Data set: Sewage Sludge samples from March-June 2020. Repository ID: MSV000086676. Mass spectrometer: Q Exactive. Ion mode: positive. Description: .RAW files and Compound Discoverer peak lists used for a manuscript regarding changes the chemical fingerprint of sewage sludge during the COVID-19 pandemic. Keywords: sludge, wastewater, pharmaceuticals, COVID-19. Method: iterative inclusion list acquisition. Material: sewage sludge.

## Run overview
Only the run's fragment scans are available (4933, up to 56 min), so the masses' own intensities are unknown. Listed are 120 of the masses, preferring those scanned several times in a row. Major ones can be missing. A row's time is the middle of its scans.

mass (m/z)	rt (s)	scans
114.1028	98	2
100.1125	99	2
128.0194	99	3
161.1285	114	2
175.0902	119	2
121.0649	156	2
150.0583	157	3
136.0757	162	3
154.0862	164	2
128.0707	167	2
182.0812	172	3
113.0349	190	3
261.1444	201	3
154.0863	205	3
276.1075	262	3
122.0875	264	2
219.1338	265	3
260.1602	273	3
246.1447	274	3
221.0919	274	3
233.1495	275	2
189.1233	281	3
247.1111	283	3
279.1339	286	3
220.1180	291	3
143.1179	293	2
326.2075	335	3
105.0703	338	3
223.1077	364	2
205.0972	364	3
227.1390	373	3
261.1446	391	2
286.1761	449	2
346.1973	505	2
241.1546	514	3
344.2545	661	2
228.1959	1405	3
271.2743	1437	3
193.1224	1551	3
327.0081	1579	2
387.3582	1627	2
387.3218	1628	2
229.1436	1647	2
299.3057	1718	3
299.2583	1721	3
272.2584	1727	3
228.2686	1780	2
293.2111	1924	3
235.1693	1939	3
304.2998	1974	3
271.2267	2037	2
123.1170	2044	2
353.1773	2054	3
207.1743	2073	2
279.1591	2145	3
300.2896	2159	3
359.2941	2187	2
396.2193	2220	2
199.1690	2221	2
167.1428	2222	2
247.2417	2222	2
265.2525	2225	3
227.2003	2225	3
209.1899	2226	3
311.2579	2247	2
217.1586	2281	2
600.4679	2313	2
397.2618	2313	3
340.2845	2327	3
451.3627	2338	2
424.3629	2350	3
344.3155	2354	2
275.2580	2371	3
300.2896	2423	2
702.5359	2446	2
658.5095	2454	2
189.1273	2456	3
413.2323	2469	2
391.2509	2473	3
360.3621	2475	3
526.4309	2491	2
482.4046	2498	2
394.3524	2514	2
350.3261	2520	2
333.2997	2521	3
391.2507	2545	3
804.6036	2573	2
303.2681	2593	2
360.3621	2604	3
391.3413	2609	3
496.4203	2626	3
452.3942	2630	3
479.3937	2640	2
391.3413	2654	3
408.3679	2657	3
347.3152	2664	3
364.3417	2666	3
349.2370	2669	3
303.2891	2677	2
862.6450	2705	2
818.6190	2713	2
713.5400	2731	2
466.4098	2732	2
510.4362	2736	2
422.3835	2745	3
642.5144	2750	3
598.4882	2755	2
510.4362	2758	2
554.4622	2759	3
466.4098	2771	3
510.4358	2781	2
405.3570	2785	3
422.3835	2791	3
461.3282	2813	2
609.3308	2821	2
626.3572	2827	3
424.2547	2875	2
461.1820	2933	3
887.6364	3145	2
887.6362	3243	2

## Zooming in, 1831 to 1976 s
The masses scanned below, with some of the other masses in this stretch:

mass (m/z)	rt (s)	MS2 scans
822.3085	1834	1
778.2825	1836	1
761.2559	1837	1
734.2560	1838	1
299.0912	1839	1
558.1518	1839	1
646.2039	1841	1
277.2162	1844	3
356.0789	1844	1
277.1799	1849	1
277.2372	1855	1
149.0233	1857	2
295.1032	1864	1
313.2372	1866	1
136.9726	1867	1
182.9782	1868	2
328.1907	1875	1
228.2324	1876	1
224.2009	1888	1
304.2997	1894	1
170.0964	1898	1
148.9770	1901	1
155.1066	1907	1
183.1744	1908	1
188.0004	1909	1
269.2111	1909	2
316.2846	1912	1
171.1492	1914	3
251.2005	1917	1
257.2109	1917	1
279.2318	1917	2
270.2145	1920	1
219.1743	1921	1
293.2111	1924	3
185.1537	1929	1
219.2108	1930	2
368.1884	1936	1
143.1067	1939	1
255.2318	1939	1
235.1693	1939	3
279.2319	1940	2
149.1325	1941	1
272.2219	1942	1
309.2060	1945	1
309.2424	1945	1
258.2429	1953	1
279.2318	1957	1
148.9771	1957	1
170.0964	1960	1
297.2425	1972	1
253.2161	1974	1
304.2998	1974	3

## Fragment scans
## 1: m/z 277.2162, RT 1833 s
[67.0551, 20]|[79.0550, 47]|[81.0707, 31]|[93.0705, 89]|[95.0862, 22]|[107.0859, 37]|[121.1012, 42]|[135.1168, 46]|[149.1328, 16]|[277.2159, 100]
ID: Ion formula C18H29O2+; adduct and structure open. Estimated probability 1.00. Likely class: Fatty Acyls.
Fragment ions: m/z 277.2159 C18H29O2+ precursor | m/z 149.1328 C11H17+ | m/z 135.1168 C10H15+ | m/z 121.1012 C9H13+ | m/z 107.0859 C8H11+ | m/z 95.0862 C7H11+ | m/z 93.0705 C7H9+ | m/z 81.0707 C6H9+ | m/z 79.0550 C6H7+ | m/z 67.0551 C5H7+

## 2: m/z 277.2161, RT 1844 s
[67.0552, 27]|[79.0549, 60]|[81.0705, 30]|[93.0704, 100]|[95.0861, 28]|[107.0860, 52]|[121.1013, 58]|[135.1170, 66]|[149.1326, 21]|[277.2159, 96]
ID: Ion formula C18H29O2+; adduct and structure open. Estimated probability 1.00. Likely class: Fatty Acyls.
Fragment ions: m/z 277.2159 C18H29O2+ precursor | m/z 149.1326 C11H17+ | m/z 135.1170 C10H15+ | m/z 121.1013 C9H13+ | m/z 107.0860 C8H11+ | m/z 95.0861 C7H11+ | m/z 93.0704 C7H9+ | m/z 81.0705 C6H9+ | m/z 79.0549 C6H7+ | m/z 67.0552 C5H7+

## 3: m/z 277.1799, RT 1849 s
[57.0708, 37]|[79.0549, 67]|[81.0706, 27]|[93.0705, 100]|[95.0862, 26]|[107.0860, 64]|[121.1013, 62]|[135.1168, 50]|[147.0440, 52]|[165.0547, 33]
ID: Ion formula C17H25O3+; adduct and structure open. Estimated probability 1.00.
Fragment ions: m/z 165.0547 C9H9O3+ | m/z 147.0440 C9H7O2+ | m/z 135.1168 C10H15+ | m/z 121.1013 C9H13+ | m/z 107.0860 C8H11+ | m/z 95.0862 C7H11+ | m/z 93.0705 C7H9+ | m/z 81.0706 C6H9+ | m/z 79.0549 C6H7+ | m/z 57.0708 C4H9+

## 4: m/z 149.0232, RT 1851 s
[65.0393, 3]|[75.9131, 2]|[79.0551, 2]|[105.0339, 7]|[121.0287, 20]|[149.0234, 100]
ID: Ion formula C8H5O3+; adduct and structure open. May be an in-source fragment. Estimated probability 1.00.
Fragment ions: m/z 149.0234 C8H5O3+ precursor | m/z 121.0287 C7H5O2+ (loss of CO) | m/z 105.0339 C7H5O+ (loss of CO2) | m/z 65.0393 C5H5+ (loss of C3O3)

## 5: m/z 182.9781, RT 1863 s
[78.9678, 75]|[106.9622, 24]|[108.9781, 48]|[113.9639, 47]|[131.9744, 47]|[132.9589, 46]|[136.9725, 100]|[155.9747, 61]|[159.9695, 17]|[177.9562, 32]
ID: C4H7O4S2+; most likely C4H6O4S2 as [M+H]+. No structure assigned. Estimated probability 0.95. Likely class: Carboxylic acids and derivatives.
Fragment ions: m/z 136.9725 C3H5O2S2+ (loss of CH2O2) | m/z 132.9589 C3HO4S+ | m/z 108.9781 C2H5OS2+ (loss of C2H2O3) | m/z 106.9622 C2H3OS2+ (loss of C2H4O3) | m/z 78.9678 CH3S2+
Possible structures for C4H6O4S2 [M+H]+ (probability): 2-(carboxymethyldisulfanyl)acetic acid, O=C(O)CSSCC(=O)O (0.56) | something else (0.44)

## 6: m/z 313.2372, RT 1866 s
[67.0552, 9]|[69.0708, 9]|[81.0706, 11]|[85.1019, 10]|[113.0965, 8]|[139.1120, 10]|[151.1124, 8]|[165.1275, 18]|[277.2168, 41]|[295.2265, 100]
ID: C18H33O4+; most likely C18H32O4 as [M+H]+. No structure assigned.

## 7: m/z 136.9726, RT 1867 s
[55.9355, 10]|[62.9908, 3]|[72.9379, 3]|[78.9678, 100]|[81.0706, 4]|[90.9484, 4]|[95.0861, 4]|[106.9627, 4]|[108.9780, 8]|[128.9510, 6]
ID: Ion formula C3H5O2S2+; adduct and structure open. May be an in-source fragment. Estimated probability 0.96.
Fragment ions: m/z 108.9780 C2H5OS2+ (loss of CO) | m/z 78.9678 CH3S2+ (loss of C2H2O2)

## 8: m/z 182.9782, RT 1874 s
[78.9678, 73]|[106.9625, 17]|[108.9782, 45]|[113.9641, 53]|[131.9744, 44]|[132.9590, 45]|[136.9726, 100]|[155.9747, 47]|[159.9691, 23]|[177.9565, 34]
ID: C4H7O4S2+; most likely C4H6O4S2 as [M+H]+. No structure assigned. Estimated probability 0.95.
Fragment ions: m/z 136.9726 C3H5O2S2+ (loss of CH2O2) | m/z 132.9590 C3HO4S+ | m/z 108.9782 C2H5OS2+ (loss of C2H2O3) | m/z 106.9625 C2H3OS2+ (loss of C2H4O3) | m/z 78.9678 CH3S2+
Possible structures for C4H6O4S2 [M+H]+ (probability): 2-(carboxymethyldisulfanyl)acetic acid, O=C(O)CSSCC(=O)O (0.56) | something else (0.44)

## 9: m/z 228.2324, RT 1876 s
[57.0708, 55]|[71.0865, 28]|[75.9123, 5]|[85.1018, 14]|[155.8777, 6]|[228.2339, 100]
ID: Ion formula C14H30NO+; adduct and structure open. Estimated probability 1.00.
Fragment ions: m/z 228.2339 C14H30NO+ precursor | m/z 85.1018 C6H13+ | m/z 71.0865 C5H11+ | m/z 57.0708 C4H9+

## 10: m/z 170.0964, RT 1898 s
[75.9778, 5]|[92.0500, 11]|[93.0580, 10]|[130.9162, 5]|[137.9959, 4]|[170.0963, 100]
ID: Ion formula C12H12N+; adduct and structure open. Estimated probability 1.00. Likely class: Benzene and substituted derivatives.
Fragment ions: m/z 170.0963 C12H12N+ precursor | m/z 93.0580 C6H7N+• | m/z 92.0500 C6H6N+ (loss of C6H6)

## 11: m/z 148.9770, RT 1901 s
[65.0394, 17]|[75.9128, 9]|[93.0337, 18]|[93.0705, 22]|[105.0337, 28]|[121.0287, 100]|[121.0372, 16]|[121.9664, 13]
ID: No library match. Formula: undetermined. Neutral losses: HCN to 121.9664.

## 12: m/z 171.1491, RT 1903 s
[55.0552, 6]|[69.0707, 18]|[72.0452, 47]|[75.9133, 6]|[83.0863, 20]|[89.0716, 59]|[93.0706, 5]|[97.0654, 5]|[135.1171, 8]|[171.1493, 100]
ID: C9H19N2O+; most likely C9H18N2O as [M+H]+. No structure assigned. Estimated probability 0.91.
Fragment ions: m/z 171.1493 C9H19N2O+ precursor | m/z 97.0654 C6H9O+ (loss of C3H10N2) | m/z 93.0706 C7H9+ | m/z 89.0716 C3H9N2O+ (loss of C6H10) | m/z 83.0863 C6H11+ (loss of C3H8N2O) | m/z 72.0452 C3H6NO+ (loss of C6H13N) | m/z 69.0707 C5H9+ | m/z 55.0552 C4H7+
Possible structures for C9H18N2O [M+H]+ (probability): 3-Cyclohexyl-1,1-dimethylurea, CN(C)C(=O)NC1CCCCC1 (0.49) | something else (0.51)

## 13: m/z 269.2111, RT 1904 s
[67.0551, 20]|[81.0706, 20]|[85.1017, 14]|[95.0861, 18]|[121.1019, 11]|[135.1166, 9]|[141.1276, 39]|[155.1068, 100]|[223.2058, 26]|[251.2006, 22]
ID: Ion formula C16H29O3+; adduct and structure open. Estimated probability 0.99.
Fragment ions: m/z 251.2006 C16H27O2+ (loss of H2O) | m/z 223.2058 C15H27O+ (loss of CH2O2) | m/z 155.1068 C9H15O2+ | m/z 141.1276 C9H17O+ | m/z 135.1166 C10H15+ | m/z 121.1019 C9H13+ | m/z 95.0861 C7H11+ | m/z 85.1017 C6H13+ | m/z 81.0706 C6H9+ | m/z 67.0551 C5H7+

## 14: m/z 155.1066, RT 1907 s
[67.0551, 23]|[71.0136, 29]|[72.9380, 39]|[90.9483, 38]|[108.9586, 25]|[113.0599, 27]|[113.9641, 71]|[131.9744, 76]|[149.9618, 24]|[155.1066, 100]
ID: Best ion formula, uncertain: C9H15O2+. Some main peaks are unassigned, so the spectrum may be mixed.

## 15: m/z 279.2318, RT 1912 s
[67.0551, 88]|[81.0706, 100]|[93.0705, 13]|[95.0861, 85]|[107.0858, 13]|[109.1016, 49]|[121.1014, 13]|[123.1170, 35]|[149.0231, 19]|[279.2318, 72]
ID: Ion formula C18H31O2+; adduct and structure open. Estimated probability 1.00. Likely class: Fatty Acyls.
Fragment ions: m/z 279.2318 C18H31O2+ precursor | m/z 123.1170 C9H15+ | m/z 121.1014 C9H13+ | m/z 109.1016 C8H13+ | m/z 107.0858 C8H11+ | m/z 95.0861 C7H11+ | m/z 93.0705 C7H9+ | m/z 81.0706 C6H9+ | m/z 67.0551 C5H7+

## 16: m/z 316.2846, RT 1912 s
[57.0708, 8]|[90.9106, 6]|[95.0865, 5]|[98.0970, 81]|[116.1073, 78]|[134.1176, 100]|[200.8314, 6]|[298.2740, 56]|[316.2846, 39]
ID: [M+H]+ of C18H37NO3; probably N,N-bis(2-hydroxypropyl)dodecanamide, CCCCCCCCCCCC(=O)N(CC(C)O)CC(C)O or a near isomer. Estimated probability 0.76.
Fragment ions: m/z 316.2846 C18H38NO3+ precursor | m/z 134.1176 C6H16NO2+ | m/z 116.1073 C6H14NO+ | m/z 98.0970 C6H12N+ | m/z 95.0865 C7H11+ | m/z 57.0708 C4H9+

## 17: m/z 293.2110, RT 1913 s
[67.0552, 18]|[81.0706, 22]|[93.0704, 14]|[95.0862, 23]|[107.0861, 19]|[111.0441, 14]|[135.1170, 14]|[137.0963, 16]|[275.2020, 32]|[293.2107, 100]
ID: Ion formula C18H29O3+; adduct and structure open. Estimated probability 1.00.
Fragment ions: m/z 293.2107 C18H29O3+ precursor | m/z 275.2020 C18H27O2+ (loss of H2O) | m/z 137.0963 C9H13O+ | m/z 135.1170 C10H15+ | m/z 111.0441 C6H7O2+ | m/z 107.0861 C8H11+ | m/z 95.0862 C7H11+ | m/z 93.0704 C7H9+ | m/z 81.0706 C6H9+ | m/z 67.0552 C5H7+

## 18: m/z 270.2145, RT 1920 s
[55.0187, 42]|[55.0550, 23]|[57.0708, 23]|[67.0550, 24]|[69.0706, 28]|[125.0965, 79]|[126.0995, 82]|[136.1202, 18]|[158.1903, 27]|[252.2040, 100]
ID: Best ion formula, uncertain: C16H29O3+. What was isolated is the M+1 isotope of that ion.

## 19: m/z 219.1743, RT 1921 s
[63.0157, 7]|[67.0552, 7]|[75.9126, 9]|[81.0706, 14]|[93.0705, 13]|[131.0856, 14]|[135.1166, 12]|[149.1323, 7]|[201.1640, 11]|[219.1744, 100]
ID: A weak lead: FA 15:3, C15H24O2, [M+H-H2O]+. Estimated probability 0.56.
Fragment ions: m/z 219.1744 C15H23O+ precursor | m/z 201.1640 C15H21+ (loss of H2O) | m/z 149.1323 C11H17+ (loss of C4H6O) | m/z 135.1166 C10H15+ (loss of C5H8O) | m/z 131.0856 C10H11+ (loss of C5H12O) | m/z 93.0705 C7H9+ | m/z 81.0706 C6H9+ | m/z 67.0552 C5H7+

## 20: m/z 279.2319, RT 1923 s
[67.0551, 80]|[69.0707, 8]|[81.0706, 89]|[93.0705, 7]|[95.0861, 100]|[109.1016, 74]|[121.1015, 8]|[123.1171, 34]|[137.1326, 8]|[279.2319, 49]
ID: Ion formula C18H31O2+; adduct and structure open. Estimated probability 1.00. Likely class: Fatty Acyls.
Fragment ions: m/z 279.2319 C18H31O2+ precursor | m/z 137.1326 C10H17+ | m/z 123.1171 C9H15+ | m/z 121.1015 C9H13+ | m/z 109.1016 C8H13+ | m/z 95.0861 C7H11+ | m/z 93.0705 C7H9+ | m/z 81.0706 C6H9+ | m/z 69.0707 C5H9+ | m/z 67.0551 C5H7+

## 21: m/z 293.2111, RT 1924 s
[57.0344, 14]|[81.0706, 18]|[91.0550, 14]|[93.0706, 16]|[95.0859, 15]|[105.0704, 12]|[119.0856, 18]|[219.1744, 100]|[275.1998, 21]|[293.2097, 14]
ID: Ion formula C18H29O3+; adduct and structure open. Estimated probability 1.00.
Fragment ions: m/z 293.2097 C18H29O3+ precursor | m/z 219.1744 C15H23O+ (loss of C3H6O2) | m/z 119.0856 C9H11+ | m/z 105.0704 C8H9+ | m/z 95.0859 C7H11+ | m/z 93.0706 C7H9+ | m/z 91.0550 C7H7+ | m/z 81.0706 C6H9+ | m/z 57.0344 C3H5O+

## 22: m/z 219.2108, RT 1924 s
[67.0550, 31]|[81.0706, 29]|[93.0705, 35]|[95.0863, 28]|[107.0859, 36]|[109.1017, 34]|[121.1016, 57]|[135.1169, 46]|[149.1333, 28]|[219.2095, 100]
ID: Ion formula C16H27+; adduct and structure open. Estimated probability 1.00.
Fragment ions: m/z 219.2095 C16H27+ precursor | m/z 149.1333 C11H17+ (loss of C5H10) | m/z 135.1169 C10H15+ (loss of C6H12) | m/z 121.1016 C9H13+ (loss of C7H14) | m/z 109.1017 C8H13+ | m/z 107.0859 C8H11+ | m/z 95.0863 C7H11+ | m/z 93.0705 C7H9+ | m/z 81.0706 C6H9+ | m/z 67.0550 C5H7+

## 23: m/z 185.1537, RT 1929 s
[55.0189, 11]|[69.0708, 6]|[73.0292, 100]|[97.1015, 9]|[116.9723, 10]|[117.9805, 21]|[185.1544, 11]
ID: A weak lead: FA 8:1 ester of propanol, C11H20O2, [M+H]+. Estimated probability 0.57.
Fragment ions: m/z 185.1544 C11H21O2+ precursor | m/z 97.1015 C7H13+ (loss of C4H8O2) | m/z 73.0292 C3H5O2+ | m/z 69.0708 C5H9+ | m/z 55.0189 C3H3O+

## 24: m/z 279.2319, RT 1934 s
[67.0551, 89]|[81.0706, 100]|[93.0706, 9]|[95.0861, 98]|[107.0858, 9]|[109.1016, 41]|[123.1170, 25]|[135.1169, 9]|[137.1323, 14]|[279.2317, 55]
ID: Ion formula C18H31O2+; adduct and structure open. Estimated probability 1.00. Likely class: Fatty Acyls.
Fragment ions: m/z 279.2317 C18H31O2+ precursor | m/z 137.1323 C10H17+ | m/z 135.1169 C10H15+ | m/z 123.1170 C9H15+ | m/z 109.1016 C8H13+ | m/z 107.0858 C8H11+ | m/z 95.0861 C7H11+ | m/z 93.0706 C7H9+ | m/z 81.0706 C6H9+ | m/z 67.0551 C5H7+

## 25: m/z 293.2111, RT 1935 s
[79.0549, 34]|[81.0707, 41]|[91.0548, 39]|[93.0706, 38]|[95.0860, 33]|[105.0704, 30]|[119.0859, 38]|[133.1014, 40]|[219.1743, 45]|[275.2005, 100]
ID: Ion formula C18H29O3+; adduct and structure open. Estimated probability 1.00.
Fragment ions: m/z 219.1743 C15H23O+ (loss of C3H6O2) | m/z 133.1014 C10H13+ | m/z 119.0859 C9H11+ | m/z 105.0704 C8H9+ | m/z 95.0860 C7H11+ | m/z 93.0706 C7H9+ | m/z 91.0548 C7H7+ | m/z 81.0707 C6H9+ | m/z 79.0549 C6H7+

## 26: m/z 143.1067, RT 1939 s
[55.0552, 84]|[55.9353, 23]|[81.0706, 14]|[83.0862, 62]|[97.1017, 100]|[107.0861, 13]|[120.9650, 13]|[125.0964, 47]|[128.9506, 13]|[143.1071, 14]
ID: [M+H]+ of C8H14O2; a weak lead is gamma-Octanolactone, CCCCC1CCC(=O)O1 or something close to it. Estimated probability 0.67. Likely class: Lactones.
Fragment ions: m/z 143.1071 C8H15O2+ precursor | m/z 125.0964 C8H13O+ (loss of H2O) | m/z 107.0861 C8H11+ (loss of 2 H2O) | m/z 97.1017 C7H13+ (loss of CH2O2) | m/z 83.0862 C6H11+ (loss of C2H4O2) | m/z 81.0706 C6H9+ (loss of C2H6O2) | m/z 55.0552 C4H7+ (loss of C4H8O2)
Possible structures for C8H14O2 [M+H]+ (probability): gamma-Octanolactone, CCCCC1CCC(=O)O1 (0.50) | CCCC1CCCC(=O)O1 (0.17) | something else (0.33)

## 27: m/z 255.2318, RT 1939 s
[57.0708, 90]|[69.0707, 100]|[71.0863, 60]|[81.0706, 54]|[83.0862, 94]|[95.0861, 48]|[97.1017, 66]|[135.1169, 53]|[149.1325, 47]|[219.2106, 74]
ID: Ion formula C16H31O2+; adduct and structure open. Estimated probability 1.00.
Fragment ions: m/z 219.2106 C16H27+ (loss of 2 H2O) | m/z 135.1169 C10H15+ | m/z 97.1017 C7H13+ | m/z 95.0861 C7H11+ | m/z 83.0862 C6H11+ | m/z 81.0706 C6H9+ | m/z 71.0863 C5H11+ | m/z 69.0707 C5H9+ | m/z 57.0708 C4H9+

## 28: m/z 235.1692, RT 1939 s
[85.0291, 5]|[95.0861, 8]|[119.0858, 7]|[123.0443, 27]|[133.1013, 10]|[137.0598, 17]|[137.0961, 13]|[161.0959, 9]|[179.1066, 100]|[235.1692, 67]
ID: Ion formula C15H23O2+; adduct and structure open. Estimated probability 0.99.
Fragment ions: m/z 235.1692 C15H23O2+ precursor | m/z 179.1066 C11H15O2+ (loss of C4H8) | m/z 161.0959 C11H13O+ (loss of C4H10O) | m/z 137.0961 C9H13O+ (loss of C6H10O) | m/z 137.0598 C8H9O2+ (loss of C7H14) | m/z 133.1013 C10H13+ | m/z 123.0443 C7H7O2+ | m/z 119.0858 C9H11+ | m/z 95.0861 C7H11+ | m/z 85.0291 C4H5O2+

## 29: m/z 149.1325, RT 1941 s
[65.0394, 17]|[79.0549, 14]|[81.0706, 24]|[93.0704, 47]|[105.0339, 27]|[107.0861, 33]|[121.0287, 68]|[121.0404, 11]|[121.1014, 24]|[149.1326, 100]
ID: Ion formula C11H17+; adduct and structure open. Estimated probability 1.00.
Fragment ions: m/z 149.1326 C11H17+ precursor | m/z 121.1014 C9H13+ (loss of C2H4) | m/z 107.0861 C8H11+ (loss of C3H6) | m/z 93.0704 C7H9+ (loss of C4H8) | m/z 81.0706 C6H9+ (loss of C5H8) | m/z 79.0549 C6H7+ (loss of C5H10) | m/z 65.0394 C5H5+ (loss of C6H12)

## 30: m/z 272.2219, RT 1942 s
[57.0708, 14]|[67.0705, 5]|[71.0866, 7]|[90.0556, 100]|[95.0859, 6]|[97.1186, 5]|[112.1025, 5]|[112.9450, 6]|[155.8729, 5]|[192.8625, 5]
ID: C15H30NO3+; most likely C15H29NO3 as [M+H]+. No structure assigned. Estimated probability 0.95. Likely class: Carboxylic acids and derivatives.
Fragment ions: m/z 95.0859 C7H11+ | m/z 90.0556 C3H8NO2+ | m/z 71.0866 C5H11+ | m/z 57.0708 C4H9+
Possible structures for C15H29NO3 [M+H]+ (probability): 2-(dodecanoylamino)propanoic acid, CCCCCCCCCCCC(=O)NC(C)C(=O)O (0.18) | N-Dodecanoyl-N-methylglycine, CCCCCCCCCCCC(=O)N(C)CC(=O)O (0.10) | something else (0.72)

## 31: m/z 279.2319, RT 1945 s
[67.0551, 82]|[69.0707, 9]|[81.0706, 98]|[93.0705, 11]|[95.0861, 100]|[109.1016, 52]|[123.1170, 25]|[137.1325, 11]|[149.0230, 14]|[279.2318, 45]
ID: Ion formula C18H31O2+; adduct and structure open. Estimated probability 1.00. Likely class: Fatty Acyls.
Fragment ions: m/z 279.2318 C18H31O2+ precursor | m/z 137.1325 C10H17+ | m/z 123.1170 C9H15+ | m/z 109.1016 C8H13+ | m/z 95.0861 C7H11+ | m/z 93.0705 C7H9+ | m/z 81.0706 C6H9+ | m/z 69.0707 C5H9+ | m/z 67.0551 C5H7+

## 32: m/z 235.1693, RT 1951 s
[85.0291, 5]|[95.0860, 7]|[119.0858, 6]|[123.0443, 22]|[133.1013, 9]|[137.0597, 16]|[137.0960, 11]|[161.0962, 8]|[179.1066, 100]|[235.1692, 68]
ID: Ion formula C15H23O2+; adduct and structure open. Estimated probability 0.99.
Fragment ions: m/z 235.1692 C15H23O2+ precursor | m/z 179.1066 C11H15O2+ (loss of C4H8) | m/z 161.0962 C11H13O+ (loss of C4H10O) | m/z 137.0960 C9H13O+ (loss of C6H10O) | m/z 137.0597 C8H9O2+ (loss of C7H14) | m/z 133.1013 C10H13+ | m/z 123.0443 C7H7O2+ | m/z 119.0858 C9H11+ | m/z 95.0860 C7H11+ | m/z 85.0291 C4H5O2+

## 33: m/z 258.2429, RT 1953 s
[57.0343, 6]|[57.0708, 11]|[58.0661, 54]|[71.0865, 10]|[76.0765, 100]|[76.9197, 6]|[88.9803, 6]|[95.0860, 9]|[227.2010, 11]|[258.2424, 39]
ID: C15H32NO2+; most likely C15H31NO2 as [M+H]+. No structure assigned. Estimated probability 0.96. Likely class: Fatty Acyls.
Fragment ions: m/z 258.2424 C15H32NO2+ precursor | m/z 227.2010 C14H27O2+ (loss of CH5N) | m/z 95.0860 C7H11+ | m/z 76.0765 C3H10NO+ | m/z 71.0865 C5H11+ | m/z 58.0661 C3H8N+ | m/z 57.0708 C4H9+ | m/z 57.0343 C3H5O+

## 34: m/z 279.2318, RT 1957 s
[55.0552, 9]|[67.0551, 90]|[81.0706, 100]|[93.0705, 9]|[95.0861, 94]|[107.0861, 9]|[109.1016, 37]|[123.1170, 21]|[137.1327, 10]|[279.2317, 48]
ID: Ion formula C18H31O2+; adduct and structure open. Estimated probability 1.00. Likely class: Fatty Acyls.
Fragment ions: m/z 279.2317 C18H31O2+ precursor | m/z 137.1327 C10H17+ | m/z 123.1170 C9H15+ | m/z 109.1016 C8H13+ | m/z 107.0861 C8H11+ | m/z 95.0861 C7H11+ | m/z 93.0705 C7H9+ | m/z 81.0706 C6H9+ | m/z 67.0551 C5H7+ | m/z 55.0552 C4H7+

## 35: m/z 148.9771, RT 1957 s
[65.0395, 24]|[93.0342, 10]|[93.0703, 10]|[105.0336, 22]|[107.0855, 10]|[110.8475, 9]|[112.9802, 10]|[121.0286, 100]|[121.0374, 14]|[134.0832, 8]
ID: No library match. Formula: undetermined.

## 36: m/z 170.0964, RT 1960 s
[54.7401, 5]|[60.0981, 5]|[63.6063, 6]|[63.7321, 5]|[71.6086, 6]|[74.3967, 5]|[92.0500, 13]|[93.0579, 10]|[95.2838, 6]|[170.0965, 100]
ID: Ion formula C12H12N+; adduct and structure open.

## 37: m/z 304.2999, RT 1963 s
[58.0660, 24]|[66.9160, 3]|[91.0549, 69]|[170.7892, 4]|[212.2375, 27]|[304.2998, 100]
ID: [M]+ of C21H38N: Benzododecinium, CCCCCCCCCCCC[N+](C)(C)Cc1ccccc1, or an isomer much like it. Estimated probability 0.97. Likely class: Benzene and substituted derivatives.
Fragment ions: m/z 304.2998 C21H38N+ precursor | m/z 212.2375 C14H30N+ (loss of C7H8) | m/z 91.0549 C7H7+ | m/z 58.0660 C3H8N+

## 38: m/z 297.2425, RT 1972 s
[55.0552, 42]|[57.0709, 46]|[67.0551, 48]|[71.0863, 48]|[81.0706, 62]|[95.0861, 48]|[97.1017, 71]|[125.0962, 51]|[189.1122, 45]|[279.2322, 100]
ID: Ion formula C18H33O3+; adduct and structure open. Estimated probability 0.99.
Fragment ions: m/z 279.2322 C18H31O2+ (loss of H2O) | m/z 125.0962 C8H13O+ | m/z 97.1017 C7H13+ | m/z 95.0861 C7H11+ | m/z 81.0706 C6H9+ | m/z 71.0863 C5H11+ | m/z 67.0551 C5H7+ | m/z 57.0709 C4H9+ | m/z 55.0552 C4H7+

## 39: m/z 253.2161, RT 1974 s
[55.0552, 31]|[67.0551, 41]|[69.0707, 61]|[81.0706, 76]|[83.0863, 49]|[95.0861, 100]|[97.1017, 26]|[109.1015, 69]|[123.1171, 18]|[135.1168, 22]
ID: Ion formula C16H29O2+; adduct and structure open. Estimated probability 1.00.
Fragment ions: m/z 135.1168 C10H15+ | m/z 123.1171 C9H15+ | m/z 109.1015 C8H13+ | m/z 97.1017 C7H13+ | m/z 95.0861 C7H11+ | m/z 83.0863 C6H11+ | m/z 81.0706 C6H9+ | m/z 69.0707 C5H9+ | m/z 67.0551 C5H7+ | m/z 55.0552 C4H7+

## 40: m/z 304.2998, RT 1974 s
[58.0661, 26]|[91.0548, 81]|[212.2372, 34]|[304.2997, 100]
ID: [M]+ of C21H38N: Benzododecinium, CCCCCCCCCCCC[N+](C)(C)Cc1ccccc1, or an isomer much like it. Estimated probability 0.97. Likely class: Benzene and substituted derivatives.
Fragment ions: m/z 304.2997 C21H38N+ precursor | m/z 212.2372 C14H30N+ (loss of C7H8) | m/z 91.0548 C7H7+ | m/z 58.0661 C3H8N+

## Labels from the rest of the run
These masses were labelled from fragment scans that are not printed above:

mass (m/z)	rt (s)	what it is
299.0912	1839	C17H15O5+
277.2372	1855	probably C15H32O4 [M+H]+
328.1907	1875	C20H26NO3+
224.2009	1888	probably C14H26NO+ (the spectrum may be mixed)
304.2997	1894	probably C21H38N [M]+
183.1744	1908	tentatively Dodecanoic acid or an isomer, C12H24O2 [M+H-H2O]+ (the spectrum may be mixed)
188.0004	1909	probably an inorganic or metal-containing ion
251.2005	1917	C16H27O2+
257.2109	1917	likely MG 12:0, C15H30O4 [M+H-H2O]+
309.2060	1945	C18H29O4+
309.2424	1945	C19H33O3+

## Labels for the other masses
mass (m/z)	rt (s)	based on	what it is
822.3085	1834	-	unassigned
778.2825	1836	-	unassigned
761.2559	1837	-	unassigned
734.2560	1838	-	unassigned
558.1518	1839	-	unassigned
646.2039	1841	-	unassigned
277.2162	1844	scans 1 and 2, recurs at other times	C18H29O2+ (perhaps background, or a peak's tail)
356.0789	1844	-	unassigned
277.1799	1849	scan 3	C17H25O3+
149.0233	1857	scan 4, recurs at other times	C8H5O3+ (perhaps background, or a peak's tail)
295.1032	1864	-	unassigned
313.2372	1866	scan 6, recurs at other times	probably C18H32O4 [M+H]+ (perhaps background, or a peak's tail)
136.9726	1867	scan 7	probably C3H5O2S2+
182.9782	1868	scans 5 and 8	probably C4H6O4S2 [M+H]+
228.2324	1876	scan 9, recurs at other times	C14H30NO+ (perhaps background, or a peak's tail)
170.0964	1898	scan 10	C12H12N+
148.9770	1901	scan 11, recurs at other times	unassigned (perhaps background, or a peak's tail)
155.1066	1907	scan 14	tentatively C9H15O2+ (the spectrum may be mixed)
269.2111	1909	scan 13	C16H29O3+
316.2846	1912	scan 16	likely N,N-bis(2-hydroxypropyl)dodecanamide or an isomer, C18H37NO3 [M+H]+, usually a lab contaminant
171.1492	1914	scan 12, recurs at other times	probably C9H18N2O [M+H]+ (perhaps background, or a peak's tail)
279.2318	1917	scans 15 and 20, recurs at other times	C18H31O2+ (perhaps background, or a peak's tail)
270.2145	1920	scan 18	perhaps an isotope peak of C16H29O3+
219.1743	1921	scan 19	tentatively FA 15:3, C15H24O2 [M+H-H2O]+
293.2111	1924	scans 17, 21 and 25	C18H29O3+
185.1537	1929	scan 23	tentatively FA 8:1 ester of propanol, C11H20O2 [M+H]+
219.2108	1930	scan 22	C16H27+
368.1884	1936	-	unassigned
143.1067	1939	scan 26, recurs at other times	tentatively gamma-Octanolactone or an isomer, C8H14O2 [M+H]+ (perhaps background, or a peak's tail)
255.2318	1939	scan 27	C16H31O2+
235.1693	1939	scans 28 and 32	C15H23O2+
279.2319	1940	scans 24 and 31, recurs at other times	C18H31O2+ (perhaps background, or a peak's tail)
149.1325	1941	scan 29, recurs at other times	C11H17+ (perhaps background, or a peak's tail)
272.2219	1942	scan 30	probably C15H29NO3 [M+H]+
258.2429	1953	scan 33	probably C15H31NO2 [M+H]+
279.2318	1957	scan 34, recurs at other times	C18H31O2+ (perhaps background, or a peak's tail)
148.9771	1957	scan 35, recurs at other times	unassigned (perhaps background, or a peak's tail)
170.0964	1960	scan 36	probably C12H12N+
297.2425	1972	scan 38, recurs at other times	C18H33O3+ (perhaps background, or a peak's tail)
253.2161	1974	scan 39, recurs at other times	C16H29O2+ (perhaps background, or a peak's tail)
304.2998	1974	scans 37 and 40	Benzododecinium or an isomer, C21H38N [M]+, usually a lab contaminant